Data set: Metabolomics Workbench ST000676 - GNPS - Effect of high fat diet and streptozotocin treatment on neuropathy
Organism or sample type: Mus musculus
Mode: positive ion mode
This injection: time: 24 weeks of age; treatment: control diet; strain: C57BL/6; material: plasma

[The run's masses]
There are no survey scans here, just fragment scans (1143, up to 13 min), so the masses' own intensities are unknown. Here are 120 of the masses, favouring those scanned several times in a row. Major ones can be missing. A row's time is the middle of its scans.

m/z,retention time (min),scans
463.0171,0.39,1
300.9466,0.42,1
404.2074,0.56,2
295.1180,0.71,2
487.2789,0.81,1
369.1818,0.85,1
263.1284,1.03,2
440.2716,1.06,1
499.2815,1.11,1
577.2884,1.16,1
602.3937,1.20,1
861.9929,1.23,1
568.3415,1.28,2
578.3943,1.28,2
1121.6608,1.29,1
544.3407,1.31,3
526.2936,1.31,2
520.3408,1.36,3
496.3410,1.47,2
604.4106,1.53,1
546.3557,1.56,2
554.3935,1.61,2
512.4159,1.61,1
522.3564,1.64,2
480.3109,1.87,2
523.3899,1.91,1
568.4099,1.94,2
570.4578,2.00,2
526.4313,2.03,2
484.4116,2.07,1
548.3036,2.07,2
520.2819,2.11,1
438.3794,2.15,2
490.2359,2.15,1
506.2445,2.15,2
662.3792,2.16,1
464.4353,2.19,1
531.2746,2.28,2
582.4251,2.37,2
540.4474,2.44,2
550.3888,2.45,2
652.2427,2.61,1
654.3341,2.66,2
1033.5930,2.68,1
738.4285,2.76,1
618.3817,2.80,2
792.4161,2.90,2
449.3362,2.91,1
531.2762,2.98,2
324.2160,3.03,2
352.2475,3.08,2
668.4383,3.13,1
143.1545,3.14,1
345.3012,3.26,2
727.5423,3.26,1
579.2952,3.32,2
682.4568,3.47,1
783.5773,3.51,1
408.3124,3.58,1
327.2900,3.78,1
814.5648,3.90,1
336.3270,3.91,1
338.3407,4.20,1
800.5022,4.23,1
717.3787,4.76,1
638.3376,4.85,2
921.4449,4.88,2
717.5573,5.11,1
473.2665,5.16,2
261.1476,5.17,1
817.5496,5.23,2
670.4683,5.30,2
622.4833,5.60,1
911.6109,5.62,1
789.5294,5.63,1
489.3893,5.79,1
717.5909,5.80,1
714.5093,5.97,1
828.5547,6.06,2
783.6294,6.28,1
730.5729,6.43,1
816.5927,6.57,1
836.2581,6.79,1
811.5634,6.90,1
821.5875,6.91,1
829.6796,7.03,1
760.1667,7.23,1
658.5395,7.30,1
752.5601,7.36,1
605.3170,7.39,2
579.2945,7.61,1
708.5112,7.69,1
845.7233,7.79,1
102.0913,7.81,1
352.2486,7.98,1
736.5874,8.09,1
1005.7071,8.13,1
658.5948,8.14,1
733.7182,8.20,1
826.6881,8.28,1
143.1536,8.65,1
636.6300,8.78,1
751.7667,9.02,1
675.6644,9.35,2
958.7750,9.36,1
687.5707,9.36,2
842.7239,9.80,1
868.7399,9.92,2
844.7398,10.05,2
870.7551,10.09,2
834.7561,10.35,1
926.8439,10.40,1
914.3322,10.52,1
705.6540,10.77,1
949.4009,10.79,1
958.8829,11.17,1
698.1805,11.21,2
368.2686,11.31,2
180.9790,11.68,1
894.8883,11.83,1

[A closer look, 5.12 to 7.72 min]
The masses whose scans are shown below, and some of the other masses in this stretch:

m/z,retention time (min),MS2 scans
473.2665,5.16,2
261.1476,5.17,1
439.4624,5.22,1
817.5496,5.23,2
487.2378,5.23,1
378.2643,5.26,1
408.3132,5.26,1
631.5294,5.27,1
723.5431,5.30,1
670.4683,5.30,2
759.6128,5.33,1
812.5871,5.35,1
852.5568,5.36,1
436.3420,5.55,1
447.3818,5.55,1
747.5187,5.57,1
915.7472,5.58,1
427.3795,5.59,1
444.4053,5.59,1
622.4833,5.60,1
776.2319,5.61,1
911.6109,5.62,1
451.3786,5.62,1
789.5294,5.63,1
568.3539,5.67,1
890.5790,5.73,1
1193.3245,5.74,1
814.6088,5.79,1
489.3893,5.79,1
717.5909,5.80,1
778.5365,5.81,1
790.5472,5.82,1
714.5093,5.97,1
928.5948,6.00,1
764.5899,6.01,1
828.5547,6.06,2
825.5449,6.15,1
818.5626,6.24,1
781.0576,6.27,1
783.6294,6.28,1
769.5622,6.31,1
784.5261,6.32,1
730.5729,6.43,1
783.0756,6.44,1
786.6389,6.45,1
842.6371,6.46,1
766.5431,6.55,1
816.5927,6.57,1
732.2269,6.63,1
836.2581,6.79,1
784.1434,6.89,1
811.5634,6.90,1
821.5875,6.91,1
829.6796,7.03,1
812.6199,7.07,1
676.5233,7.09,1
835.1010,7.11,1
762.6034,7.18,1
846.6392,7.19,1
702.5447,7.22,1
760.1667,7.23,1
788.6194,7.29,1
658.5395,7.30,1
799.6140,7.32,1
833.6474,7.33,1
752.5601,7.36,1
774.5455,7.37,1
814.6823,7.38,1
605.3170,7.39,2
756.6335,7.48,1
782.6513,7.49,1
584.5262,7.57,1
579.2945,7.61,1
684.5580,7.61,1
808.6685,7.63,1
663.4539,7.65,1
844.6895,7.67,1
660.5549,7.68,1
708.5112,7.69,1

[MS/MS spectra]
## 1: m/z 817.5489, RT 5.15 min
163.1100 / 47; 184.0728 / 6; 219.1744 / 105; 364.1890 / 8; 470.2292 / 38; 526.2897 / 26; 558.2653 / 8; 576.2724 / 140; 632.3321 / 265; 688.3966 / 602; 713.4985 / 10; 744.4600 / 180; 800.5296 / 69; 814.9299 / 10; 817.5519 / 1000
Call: Ion formula probably C48H73N4O7+. A better scan would help confirm this.
Peak assignments:
- m/z 219.1744 C15H23O+
- m/z 526.2897 C29H40N3O6+
- m/z 576.2724 C32H38N3O7+
- m/z 632.3321 C36H46N3O7+
- m/z 688.3966 C40H54N3O7+
- m/z 744.4600 C44H62N3O7+ loss of C4H11N
- m/z 817.5519 C48H73N4O7+ (precursor)

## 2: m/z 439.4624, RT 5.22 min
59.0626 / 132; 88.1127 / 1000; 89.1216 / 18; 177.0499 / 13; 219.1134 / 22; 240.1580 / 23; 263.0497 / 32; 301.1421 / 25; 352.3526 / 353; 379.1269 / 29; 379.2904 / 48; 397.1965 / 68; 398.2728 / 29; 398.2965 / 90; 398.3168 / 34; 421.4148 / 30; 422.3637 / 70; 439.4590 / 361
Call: The ion is C28H59N2O+. A better scan would help confirm this.
Peak assignments:
- m/z 88.1127 C5H14N+
- m/z 439.4590 C28H59N2O+ (precursor)

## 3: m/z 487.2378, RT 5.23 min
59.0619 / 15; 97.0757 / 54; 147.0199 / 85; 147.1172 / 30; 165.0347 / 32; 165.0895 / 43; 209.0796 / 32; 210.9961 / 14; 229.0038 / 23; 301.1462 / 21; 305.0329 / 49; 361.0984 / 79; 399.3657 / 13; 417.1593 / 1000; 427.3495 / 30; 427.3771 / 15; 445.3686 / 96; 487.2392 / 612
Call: C24H41O6P2+; most likely C24H40O6P2 as [M+H]+. No structure assigned.
Possible structures for C24H40O6P2 [M+H]+ (probability):
- 20% CC(C)(C)COP1OCC2(CO1)COP(Oc1ccc(C(C)(C)C)cc1C(C)(C)C)OC2 (in silico)
- 80% other
Peak assignments:
- m/z 147.0199 C5H8O3P+
- m/z 305.0329 C11H15O6P2+
- m/z 417.1593 C19H31O6P2+ loss of C5H10
- m/z 487.2392 C24H41O6P2+ (precursor)

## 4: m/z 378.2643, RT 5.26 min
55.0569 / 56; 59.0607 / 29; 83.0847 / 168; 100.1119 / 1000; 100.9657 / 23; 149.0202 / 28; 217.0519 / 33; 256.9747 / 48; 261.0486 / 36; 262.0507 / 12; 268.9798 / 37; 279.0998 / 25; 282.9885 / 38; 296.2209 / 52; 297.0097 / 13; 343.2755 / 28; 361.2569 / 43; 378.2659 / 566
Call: C22H36NO4+; most likely C22H35NO4 as [M+H]+. No structure assigned. Class: Benzene and substituted derivatives. A better scan would help confirm this.
Possible structures for C22H35NO4 [M+H]+ (probability):
- 14% CCCCCCCCOC(=O)c1ccccc1C(=O)OCCN(CC)CC
- 86% other
Peak assignments:
- m/z 83.0847 C6H11+
- m/z 100.1119 C6H14N+
- m/z 296.2209 C17H30NO3+ loss of C5H6O
- m/z 378.2659 C22H36NO4+ (precursor)

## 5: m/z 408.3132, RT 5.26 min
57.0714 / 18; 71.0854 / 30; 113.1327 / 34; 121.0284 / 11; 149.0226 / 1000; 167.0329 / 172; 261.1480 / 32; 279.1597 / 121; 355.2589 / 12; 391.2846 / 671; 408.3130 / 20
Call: C24H42NO4+; most likely C24H38O4 as [M+NH4]+. No structure assigned. Class: Benzene and substituted derivatives.
Peak assignments:
- m/z 149.0226 C8H5O3+
- m/z 167.0329 C8H7O4+
- m/z 279.1597 C16H23O4+
- m/z 391.2846 C24H39O4+ loss of NH3
- m/z 408.3130 C24H42NO4+ (precursor)

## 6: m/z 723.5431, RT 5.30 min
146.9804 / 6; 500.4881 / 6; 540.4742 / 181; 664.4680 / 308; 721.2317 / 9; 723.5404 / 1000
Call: Tentatively the lipid SM 34:2;O2 (C39H77N2O6P, [M+Na]+).
Peak assignments:
- m/z 664.4680 C36H68NNaO6P+ loss of C3H9N
- m/z 723.5404 C39H77N2NaO6P+ (precursor)

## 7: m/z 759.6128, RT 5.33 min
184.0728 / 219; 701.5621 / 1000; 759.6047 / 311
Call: Ion formula probably C44H85N2NaO4P+. A better scan would help confirm this.
Peak assignments:
- m/z 701.5621 C42H79NaO4P+ loss of C2H6N2
- m/z 759.6047 C44H85N2NaO4P+ (precursor)

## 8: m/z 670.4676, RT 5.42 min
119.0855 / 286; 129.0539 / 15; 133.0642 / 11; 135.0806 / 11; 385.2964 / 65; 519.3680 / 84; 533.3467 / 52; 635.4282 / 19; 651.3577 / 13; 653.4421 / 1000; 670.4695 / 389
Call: C40H64NO7+; most likely C40H60O7 as [M+NH4]+. No structure assigned.
Peak assignments:
- m/z 119.0855 C9H11+
- m/z 519.3680 C31H51O6+
- m/z 533.3467 C31H49O7+
- m/z 653.4421 C40H61O7+ loss of NH3
- m/z 670.4695 C40H64NO7+ (precursor)

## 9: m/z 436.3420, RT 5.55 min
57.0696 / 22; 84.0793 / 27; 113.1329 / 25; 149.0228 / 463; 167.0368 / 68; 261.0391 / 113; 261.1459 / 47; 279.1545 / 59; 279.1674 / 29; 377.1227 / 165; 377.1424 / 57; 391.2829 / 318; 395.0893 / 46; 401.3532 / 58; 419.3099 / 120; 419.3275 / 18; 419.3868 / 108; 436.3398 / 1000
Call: The ion is C26H46NO4+. A better scan would help confirm this.

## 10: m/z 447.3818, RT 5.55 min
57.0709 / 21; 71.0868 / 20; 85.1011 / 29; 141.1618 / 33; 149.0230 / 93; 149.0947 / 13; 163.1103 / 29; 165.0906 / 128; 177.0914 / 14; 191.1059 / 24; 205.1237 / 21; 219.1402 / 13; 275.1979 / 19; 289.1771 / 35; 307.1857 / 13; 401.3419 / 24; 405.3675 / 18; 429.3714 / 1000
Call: Tentatively Tocopherylquinone, CC1=C(C)C(=O)C(CCC(C)(O)CCCC(C)CCCC(C)CCCC(C)C)=C(C)C1=O or a related isomer (C29H50O3, [M+H]+). Class: Prenol lipids.
Peak assignments:
- m/z 165.0906 C10H13O2+
- m/z 429.3714 C29H49O2+ loss of H2O

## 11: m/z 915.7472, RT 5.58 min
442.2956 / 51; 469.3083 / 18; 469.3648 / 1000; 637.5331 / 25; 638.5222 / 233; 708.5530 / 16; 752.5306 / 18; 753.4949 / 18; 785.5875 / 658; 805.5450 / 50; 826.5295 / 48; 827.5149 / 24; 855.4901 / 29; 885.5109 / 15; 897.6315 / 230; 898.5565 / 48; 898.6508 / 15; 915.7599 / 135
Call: Ion formula probably C58H100NaO6+. A better scan would help confirm this.

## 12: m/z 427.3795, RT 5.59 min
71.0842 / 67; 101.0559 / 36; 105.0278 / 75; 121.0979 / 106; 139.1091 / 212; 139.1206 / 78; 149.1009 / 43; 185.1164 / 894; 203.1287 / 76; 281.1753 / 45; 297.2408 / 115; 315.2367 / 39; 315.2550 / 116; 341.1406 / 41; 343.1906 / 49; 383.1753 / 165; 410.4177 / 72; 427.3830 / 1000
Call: Formula candidates: C26H51O4+ 0.10.

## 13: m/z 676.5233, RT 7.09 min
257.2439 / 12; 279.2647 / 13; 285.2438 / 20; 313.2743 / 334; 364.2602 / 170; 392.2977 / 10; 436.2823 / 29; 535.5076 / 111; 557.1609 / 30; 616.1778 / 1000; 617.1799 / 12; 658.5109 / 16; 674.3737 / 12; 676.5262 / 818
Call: The ion is C37H75NO7P+.

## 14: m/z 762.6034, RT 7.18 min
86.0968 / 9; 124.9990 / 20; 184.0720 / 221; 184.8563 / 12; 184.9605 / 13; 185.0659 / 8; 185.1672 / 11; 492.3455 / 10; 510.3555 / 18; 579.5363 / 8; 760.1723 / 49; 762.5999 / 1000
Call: PC 34:0, C42H84NO8P, [M+H]+; phosphatidylcholine by its class-specific fragments. Only the total of carbons and double bonds is known.
Peak assignments:
- m/z 86.0968 C5H12N+
- m/z 124.9990 C2H6O4P+
- m/z 184.0720 C5H15NO4P+
- m/z 492.3455 C25H51NO6P+
- m/z 510.3555 C25H53NO7P+
- m/z 762.5999 C42H85NO8P+ (precursor)

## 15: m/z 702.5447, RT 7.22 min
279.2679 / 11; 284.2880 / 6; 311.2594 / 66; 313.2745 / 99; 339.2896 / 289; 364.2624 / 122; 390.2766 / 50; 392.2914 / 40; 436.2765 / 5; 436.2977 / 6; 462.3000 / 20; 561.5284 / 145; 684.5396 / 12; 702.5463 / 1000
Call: C39H77NO7P+; most likely C39H76NO7P as [M+H]+. No structure assigned. Class: Glycerophospholipids.
Peak assignments:
- m/z 313.2745 C19H37O3+
- m/z 339.2896 C21H39O3+
- m/z 390.2766 C20H41NO4P+
- m/z 392.2914 C20H43NO4P+
- m/z 702.5463 C39H77NO7P+ (precursor)

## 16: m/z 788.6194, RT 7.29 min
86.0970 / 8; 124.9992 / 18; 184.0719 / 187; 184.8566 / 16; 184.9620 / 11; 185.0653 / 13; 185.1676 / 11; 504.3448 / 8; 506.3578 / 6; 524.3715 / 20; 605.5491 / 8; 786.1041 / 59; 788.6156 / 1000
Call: Level 3: PC 36:1 | C44H86NO8P | [M+H]+. Only the total of carbons and double bonds is known.
Peak assignments:
- m/z 86.0970 C5H12N+
- m/z 124.9992 C2H6O4P+
- m/z 184.0719 C5H15NO4P+
- m/z 504.3448 C26H51NO6P+
- m/z 524.3715 C26H55NO7P+
- m/z 605.5491 C39H73O4+
- m/z 788.6156 C44H87NO8P+ (precursor)

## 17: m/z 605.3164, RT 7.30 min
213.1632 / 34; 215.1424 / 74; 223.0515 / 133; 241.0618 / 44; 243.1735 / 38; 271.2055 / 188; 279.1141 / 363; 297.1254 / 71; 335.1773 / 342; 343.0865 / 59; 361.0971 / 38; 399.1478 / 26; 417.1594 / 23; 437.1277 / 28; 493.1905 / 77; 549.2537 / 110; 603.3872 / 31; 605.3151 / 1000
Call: C33H50O6P2, [M+H]+: Bis (2,4-di-tert-butylphenyl) pentaerythritol diphosphite or an isomer (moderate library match). CC(C)(C)c1ccc(OP2OCC3(CO2)COP(Oc2ccc(C(C)(C)C)cc2C(C)(C)C)OC3)c(C(C)(C)C)c1.
Peak assignments:
- m/z 213.1632 C16H21+
- m/z 215.1424 C15H19O+
- m/z 223.0515 C11H12O3P+
- m/z 243.1735 C17H23O+
- m/z 271.2055 C19H27O+
- m/z 279.1141 C15H20O3P+
- m/z 335.1773 C19H28O3P+
- m/z 605.3151 C33H51O6P2+ (precursor)

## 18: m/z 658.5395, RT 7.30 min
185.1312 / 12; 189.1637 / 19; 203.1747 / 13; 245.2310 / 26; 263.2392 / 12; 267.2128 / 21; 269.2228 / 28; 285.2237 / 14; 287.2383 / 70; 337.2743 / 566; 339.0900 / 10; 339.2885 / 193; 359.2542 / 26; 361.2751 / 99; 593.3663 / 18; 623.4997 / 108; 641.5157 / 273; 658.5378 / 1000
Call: [M+NH4]+ of DG 38:6, C41H68O5 (rule-based lipid annotation). Sum composition; the individual chains are not resolved.
Peak assignments:
- m/z 287.2383 C20H31O+
- m/z 337.2743 C21H37O3+
- m/z 339.2885 C21H39O3+
- m/z 623.4997 C41H67O4+ loss of H2O + NH3
- m/z 641.5157 C41H69O5+ loss of NH3
- m/z 658.5378 C41H72NO5+ (precursor)

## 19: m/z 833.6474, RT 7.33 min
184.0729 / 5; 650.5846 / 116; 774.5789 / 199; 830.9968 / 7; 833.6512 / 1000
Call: [M+Na]+ of SM 42:3;O2, C47H91N2O6P.
Peak assignments:
- m/z 774.5789 C44H82NNaO6P+ loss of C3H9N
- m/z 833.6512 C47H91N2NaO6P+ (precursor)

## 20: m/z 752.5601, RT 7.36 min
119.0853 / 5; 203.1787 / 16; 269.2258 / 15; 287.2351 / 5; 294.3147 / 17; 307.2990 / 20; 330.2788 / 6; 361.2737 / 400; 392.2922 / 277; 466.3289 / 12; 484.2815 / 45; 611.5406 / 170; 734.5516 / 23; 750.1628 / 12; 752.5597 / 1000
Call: [M+H]+ of PE O-38:5, C43H78NO7P.
Peak assignments:
- m/z 203.1787 C15H23+
- m/z 294.3147 C20H40N+
- m/z 307.2990 C21H39O+
- m/z 361.2737 C23H37O3+
- m/z 484.2815 C25H43NO6P+
- m/z 611.5406 C41H71O3+
- m/z 734.5516 C43H77NO6P+ loss of H2O
- m/z 752.5597 C43H79NO7P+ (precursor)

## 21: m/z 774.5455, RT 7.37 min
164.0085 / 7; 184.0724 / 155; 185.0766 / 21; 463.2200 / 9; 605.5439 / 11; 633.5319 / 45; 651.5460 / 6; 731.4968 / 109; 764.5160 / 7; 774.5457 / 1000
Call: Elutes with scan 20, and together they fit one molecule, C43H78NO7P, as [M+H]+ there and [M+Na]+ here. Going by this scan only: Formula only (level 4): ion C45H77NO7P+; adduct uncertain.
Peak assignments:
- m/z 184.0724 C5H15NO4P+
- m/z 731.4968 C43H72O7P+ loss of C2H5N
- m/z 774.5457 C45H77NO7P+ (precursor)

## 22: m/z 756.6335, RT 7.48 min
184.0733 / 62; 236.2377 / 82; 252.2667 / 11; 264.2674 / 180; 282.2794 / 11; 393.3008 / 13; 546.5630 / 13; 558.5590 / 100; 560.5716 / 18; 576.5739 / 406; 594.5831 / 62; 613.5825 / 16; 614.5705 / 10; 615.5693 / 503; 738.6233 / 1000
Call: C44H86NO8+; most likely C44H85NO8 as [M+H]+. No structure assigned. Class: Sphingolipids.
Peak assignments:
- m/z 236.2377 C16H30N+
- m/z 264.2674 C18H34N+
- m/z 558.5590 C38H72NO+
- m/z 576.5739 C38H74NO2+
- m/z 594.5831 C38H76NO3+
- m/z 615.5693 C41H75O3+
- m/z 738.6233 C44H84NO7+ loss of H2O

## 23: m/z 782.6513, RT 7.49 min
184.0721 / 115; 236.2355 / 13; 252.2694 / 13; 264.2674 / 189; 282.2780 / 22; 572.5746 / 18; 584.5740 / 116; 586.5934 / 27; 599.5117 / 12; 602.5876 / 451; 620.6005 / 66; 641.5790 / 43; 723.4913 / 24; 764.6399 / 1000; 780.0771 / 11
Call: C46H88NO8+; most likely C46H87NO8 as [M+H]+. No structure assigned. Class: Sphingolipids.
Peak assignments:
- m/z 264.2674 C18H34N+
- m/z 584.5740 C40H74NO+
- m/z 602.5876 C40H76NO2+
- m/z 620.6005 C40H78NO3+
- m/z 764.6399 C46H86NO7+ loss of H2O

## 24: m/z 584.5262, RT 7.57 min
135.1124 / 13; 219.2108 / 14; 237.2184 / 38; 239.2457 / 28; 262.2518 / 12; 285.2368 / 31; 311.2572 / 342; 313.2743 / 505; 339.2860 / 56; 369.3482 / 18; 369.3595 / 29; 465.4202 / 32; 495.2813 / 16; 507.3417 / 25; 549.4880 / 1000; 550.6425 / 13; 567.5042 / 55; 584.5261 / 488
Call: DG 16:0_16:1, C35H66O5, [M+NH4]+; diacylglycerol by its class-specific fragments.
Peak assignments:
- m/z 311.2572 C19H35O3+
- m/z 313.2743 C19H37O3+
- m/z 549.4880 C35H65O4+ loss of H2O + NH3
- m/z 584.5261 C35H70NO5+ (precursor)

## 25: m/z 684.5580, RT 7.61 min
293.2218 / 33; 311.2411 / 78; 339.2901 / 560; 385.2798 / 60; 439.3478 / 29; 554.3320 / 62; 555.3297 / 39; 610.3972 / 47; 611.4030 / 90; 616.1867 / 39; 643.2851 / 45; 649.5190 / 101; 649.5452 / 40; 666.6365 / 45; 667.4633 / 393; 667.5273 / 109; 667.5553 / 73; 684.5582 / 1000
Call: C43H74NO5+; most likely C43H70O5 as [M+NH4]+. No structure assigned. Class: Glycerolipids.
Peak assignments:
- m/z 339.2901 C21H39O3+
- m/z 649.5190 C43H69O4+ loss of H2O + NH3
- m/z 667.5273 C43H71O5+ loss of NH3
- m/z 667.5553 C43H73NO4+•
- m/z 684.5582 C43H74NO5+ (precursor)

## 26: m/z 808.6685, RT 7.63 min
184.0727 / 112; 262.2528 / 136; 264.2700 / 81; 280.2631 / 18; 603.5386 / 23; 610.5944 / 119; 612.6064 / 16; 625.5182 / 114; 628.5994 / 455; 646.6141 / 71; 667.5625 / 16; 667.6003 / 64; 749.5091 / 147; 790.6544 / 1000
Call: C48H90NO8+; most likely C48H89NO8 as [M+H]+. No structure assigned. Class: Sphingolipids.
Peak assignments:
- m/z 262.2528 C18H32N+
- m/z 610.5944 C42H76NO+
- m/z 628.5994 C42H78NO2+
- m/z 646.6141 C42H80NO3+
- m/z 667.6003 C45H79O3+
- m/z 790.6544 C48H88NO7+ loss of H2O

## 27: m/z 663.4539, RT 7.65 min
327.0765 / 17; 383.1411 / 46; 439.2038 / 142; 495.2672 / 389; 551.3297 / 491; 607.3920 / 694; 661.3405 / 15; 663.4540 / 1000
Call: [M+H]+ of Tris(2,4-di-tert-butylphenyl)phosphate (C42H63O4P); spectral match. O(c1ccc(C(C)(C)C)cc1C(C)(C)C)P(=O)(Oc1ccc(C(C)(C)C)cc1C(C)(C)C)Oc1ccc(C(C)(C)C)cc1C(C)(C)C. Compound class: Organic acids and derivatives / Organic phosphoric acids and derivatives.
Peak assignments:
- m/z 383.1411 C22H24O4P+
- m/z 439.2038 C26H32O4P+
- m/z 495.2672 C30H40O4P+
- m/z 551.3297 C34H48O4P+
- m/z 607.3920 C38H56O4P+ loss of C4H8
- m/z 663.4540 C42H64O4P+ (precursor)

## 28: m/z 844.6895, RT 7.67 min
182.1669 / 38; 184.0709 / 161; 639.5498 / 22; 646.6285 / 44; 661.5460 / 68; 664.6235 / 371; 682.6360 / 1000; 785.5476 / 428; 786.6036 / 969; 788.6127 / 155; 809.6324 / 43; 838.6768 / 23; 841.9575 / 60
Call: C48H94NO10+; most likely C48H93NO10 as [M+H]+. No structure assigned.
Peak assignments:
- m/z 646.6285 C46H80N+
- m/z 664.6235 C42H82NO4+
- m/z 682.6360 C42H84NO5+
- m/z 786.6036 C44H84NO10+ loss of C4H10

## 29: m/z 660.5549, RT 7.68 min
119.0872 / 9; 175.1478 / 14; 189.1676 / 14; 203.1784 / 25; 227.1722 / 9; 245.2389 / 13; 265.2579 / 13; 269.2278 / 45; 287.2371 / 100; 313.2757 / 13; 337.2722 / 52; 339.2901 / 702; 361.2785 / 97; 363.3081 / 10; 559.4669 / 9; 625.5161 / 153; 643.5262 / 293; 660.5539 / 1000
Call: C41H74NO5+; most likely C41H70O5 as [M+NH4]+. No structure assigned. Class: Glycerolipids.
Peak assignments:
- m/z 287.2371 C20H31O+
- m/z 337.2722 C21H37O3+
- m/z 339.2901 C21H39O3+
- m/z 625.5161 C41H69O4+ loss of H2O + NH3
- m/z 643.5262 C41H71O5+ loss of NH3
- m/z 660.5539 C41H74NO5+ (precursor)

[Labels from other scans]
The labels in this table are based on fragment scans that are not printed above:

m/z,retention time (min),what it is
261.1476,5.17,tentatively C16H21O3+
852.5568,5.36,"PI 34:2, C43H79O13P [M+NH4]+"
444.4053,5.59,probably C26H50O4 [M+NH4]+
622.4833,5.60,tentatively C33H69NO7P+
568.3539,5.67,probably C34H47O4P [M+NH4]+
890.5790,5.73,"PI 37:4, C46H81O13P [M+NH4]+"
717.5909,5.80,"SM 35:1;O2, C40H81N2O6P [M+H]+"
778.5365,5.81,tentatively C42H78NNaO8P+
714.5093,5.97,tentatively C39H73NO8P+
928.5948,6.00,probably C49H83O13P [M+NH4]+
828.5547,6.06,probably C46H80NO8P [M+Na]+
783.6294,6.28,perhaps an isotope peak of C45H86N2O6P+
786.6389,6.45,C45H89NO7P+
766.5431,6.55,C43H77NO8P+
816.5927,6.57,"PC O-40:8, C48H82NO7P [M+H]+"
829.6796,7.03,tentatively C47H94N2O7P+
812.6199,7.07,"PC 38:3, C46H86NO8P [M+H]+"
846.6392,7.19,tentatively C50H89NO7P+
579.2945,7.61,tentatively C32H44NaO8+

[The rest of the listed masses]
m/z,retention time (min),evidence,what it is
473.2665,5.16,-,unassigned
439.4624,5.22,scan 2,probably C28H59N2O+
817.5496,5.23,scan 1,tentatively C48H73N4O7+
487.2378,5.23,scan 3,probably C24H40O6P2 [M+H]+
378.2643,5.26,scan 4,probably C22H35NO4 [M+H]+
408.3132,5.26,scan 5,probably C24H38O4 [M+NH4]+
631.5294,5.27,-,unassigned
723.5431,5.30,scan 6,"tentatively SM 34:2;O2, C39H77N2O6P [M+Na]+"
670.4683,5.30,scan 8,probably C40H60O7 [M+NH4]+
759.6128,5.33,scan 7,tentatively C44H85N2NaO4P+
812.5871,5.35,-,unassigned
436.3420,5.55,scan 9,probably C26H46NO4+
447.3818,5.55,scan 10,"tentatively Tocopherylquinone or an isomer, C29H50O3 [M+H]+"
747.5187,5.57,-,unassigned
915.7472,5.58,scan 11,tentatively C58H100NaO6+
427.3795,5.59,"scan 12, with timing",probably [M+H]+ of the molecule that gives 444.4053 (C26H50O4)
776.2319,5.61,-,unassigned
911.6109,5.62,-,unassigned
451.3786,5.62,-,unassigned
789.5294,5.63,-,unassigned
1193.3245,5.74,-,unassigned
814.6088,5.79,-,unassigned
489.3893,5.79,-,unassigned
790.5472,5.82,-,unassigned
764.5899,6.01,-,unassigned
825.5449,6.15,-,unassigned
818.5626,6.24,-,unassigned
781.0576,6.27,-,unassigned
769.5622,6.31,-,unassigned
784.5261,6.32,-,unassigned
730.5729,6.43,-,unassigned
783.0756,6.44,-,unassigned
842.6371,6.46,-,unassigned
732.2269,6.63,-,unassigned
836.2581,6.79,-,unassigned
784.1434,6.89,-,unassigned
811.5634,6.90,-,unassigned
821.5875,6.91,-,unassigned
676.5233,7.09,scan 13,probably C37H75NO7P+
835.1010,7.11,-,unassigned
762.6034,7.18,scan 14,"PC 34:0, C42H84NO8P [M+H]+"
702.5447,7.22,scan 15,probably C39H76NO7P [M+H]+
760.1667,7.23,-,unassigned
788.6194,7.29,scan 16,"PC 36:1, C44H86NO8P [M+H]+"
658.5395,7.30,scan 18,"DG 38:6, C41H68O5 [M+NH4]+"
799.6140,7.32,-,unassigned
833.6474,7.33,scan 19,"SM 42:3;O2, C47H91N2O6P [M+Na]+"
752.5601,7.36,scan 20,"PE O-38:5, C43H78NO7P [M+H]+"
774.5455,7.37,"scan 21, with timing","C45H77NO7P+, though it may just be [M+Na]+ of the molecule that gives 752.5601 (PE O-38:5)"
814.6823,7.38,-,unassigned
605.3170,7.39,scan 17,"tentatively Bis (2,4-di-tert-butylphenyl) pentaerythritol diphosphite or an isomer, C33H50O6P2 [M+H]+, usually a lab contaminant"
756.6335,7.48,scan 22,probably C44H85NO8 [M+H]+
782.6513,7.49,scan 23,probably C46H87NO8 [M+H]+
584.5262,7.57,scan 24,"DG 16:0_16:1, C35H66O5 [M+NH4]+"
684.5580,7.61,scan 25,probably C43H70O5 [M+NH4]+
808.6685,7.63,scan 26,probably C48H89NO8 [M+H]+
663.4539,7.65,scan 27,"putatively Tris(2,4-di-tert-butylphenyl)phosphate, C42H63O4P [M+H]+, usually a lab contaminant"
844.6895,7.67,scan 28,probably C48H93NO10 [M+H]+
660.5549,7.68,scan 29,probably C41H70O5 [M+NH4]+
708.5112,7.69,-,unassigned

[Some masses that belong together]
- At 5.59 min, 2 masses probably come from one molecule, C26H50O4: 444.4053 [M+NH4]+ and 427.3795 [M+H]+.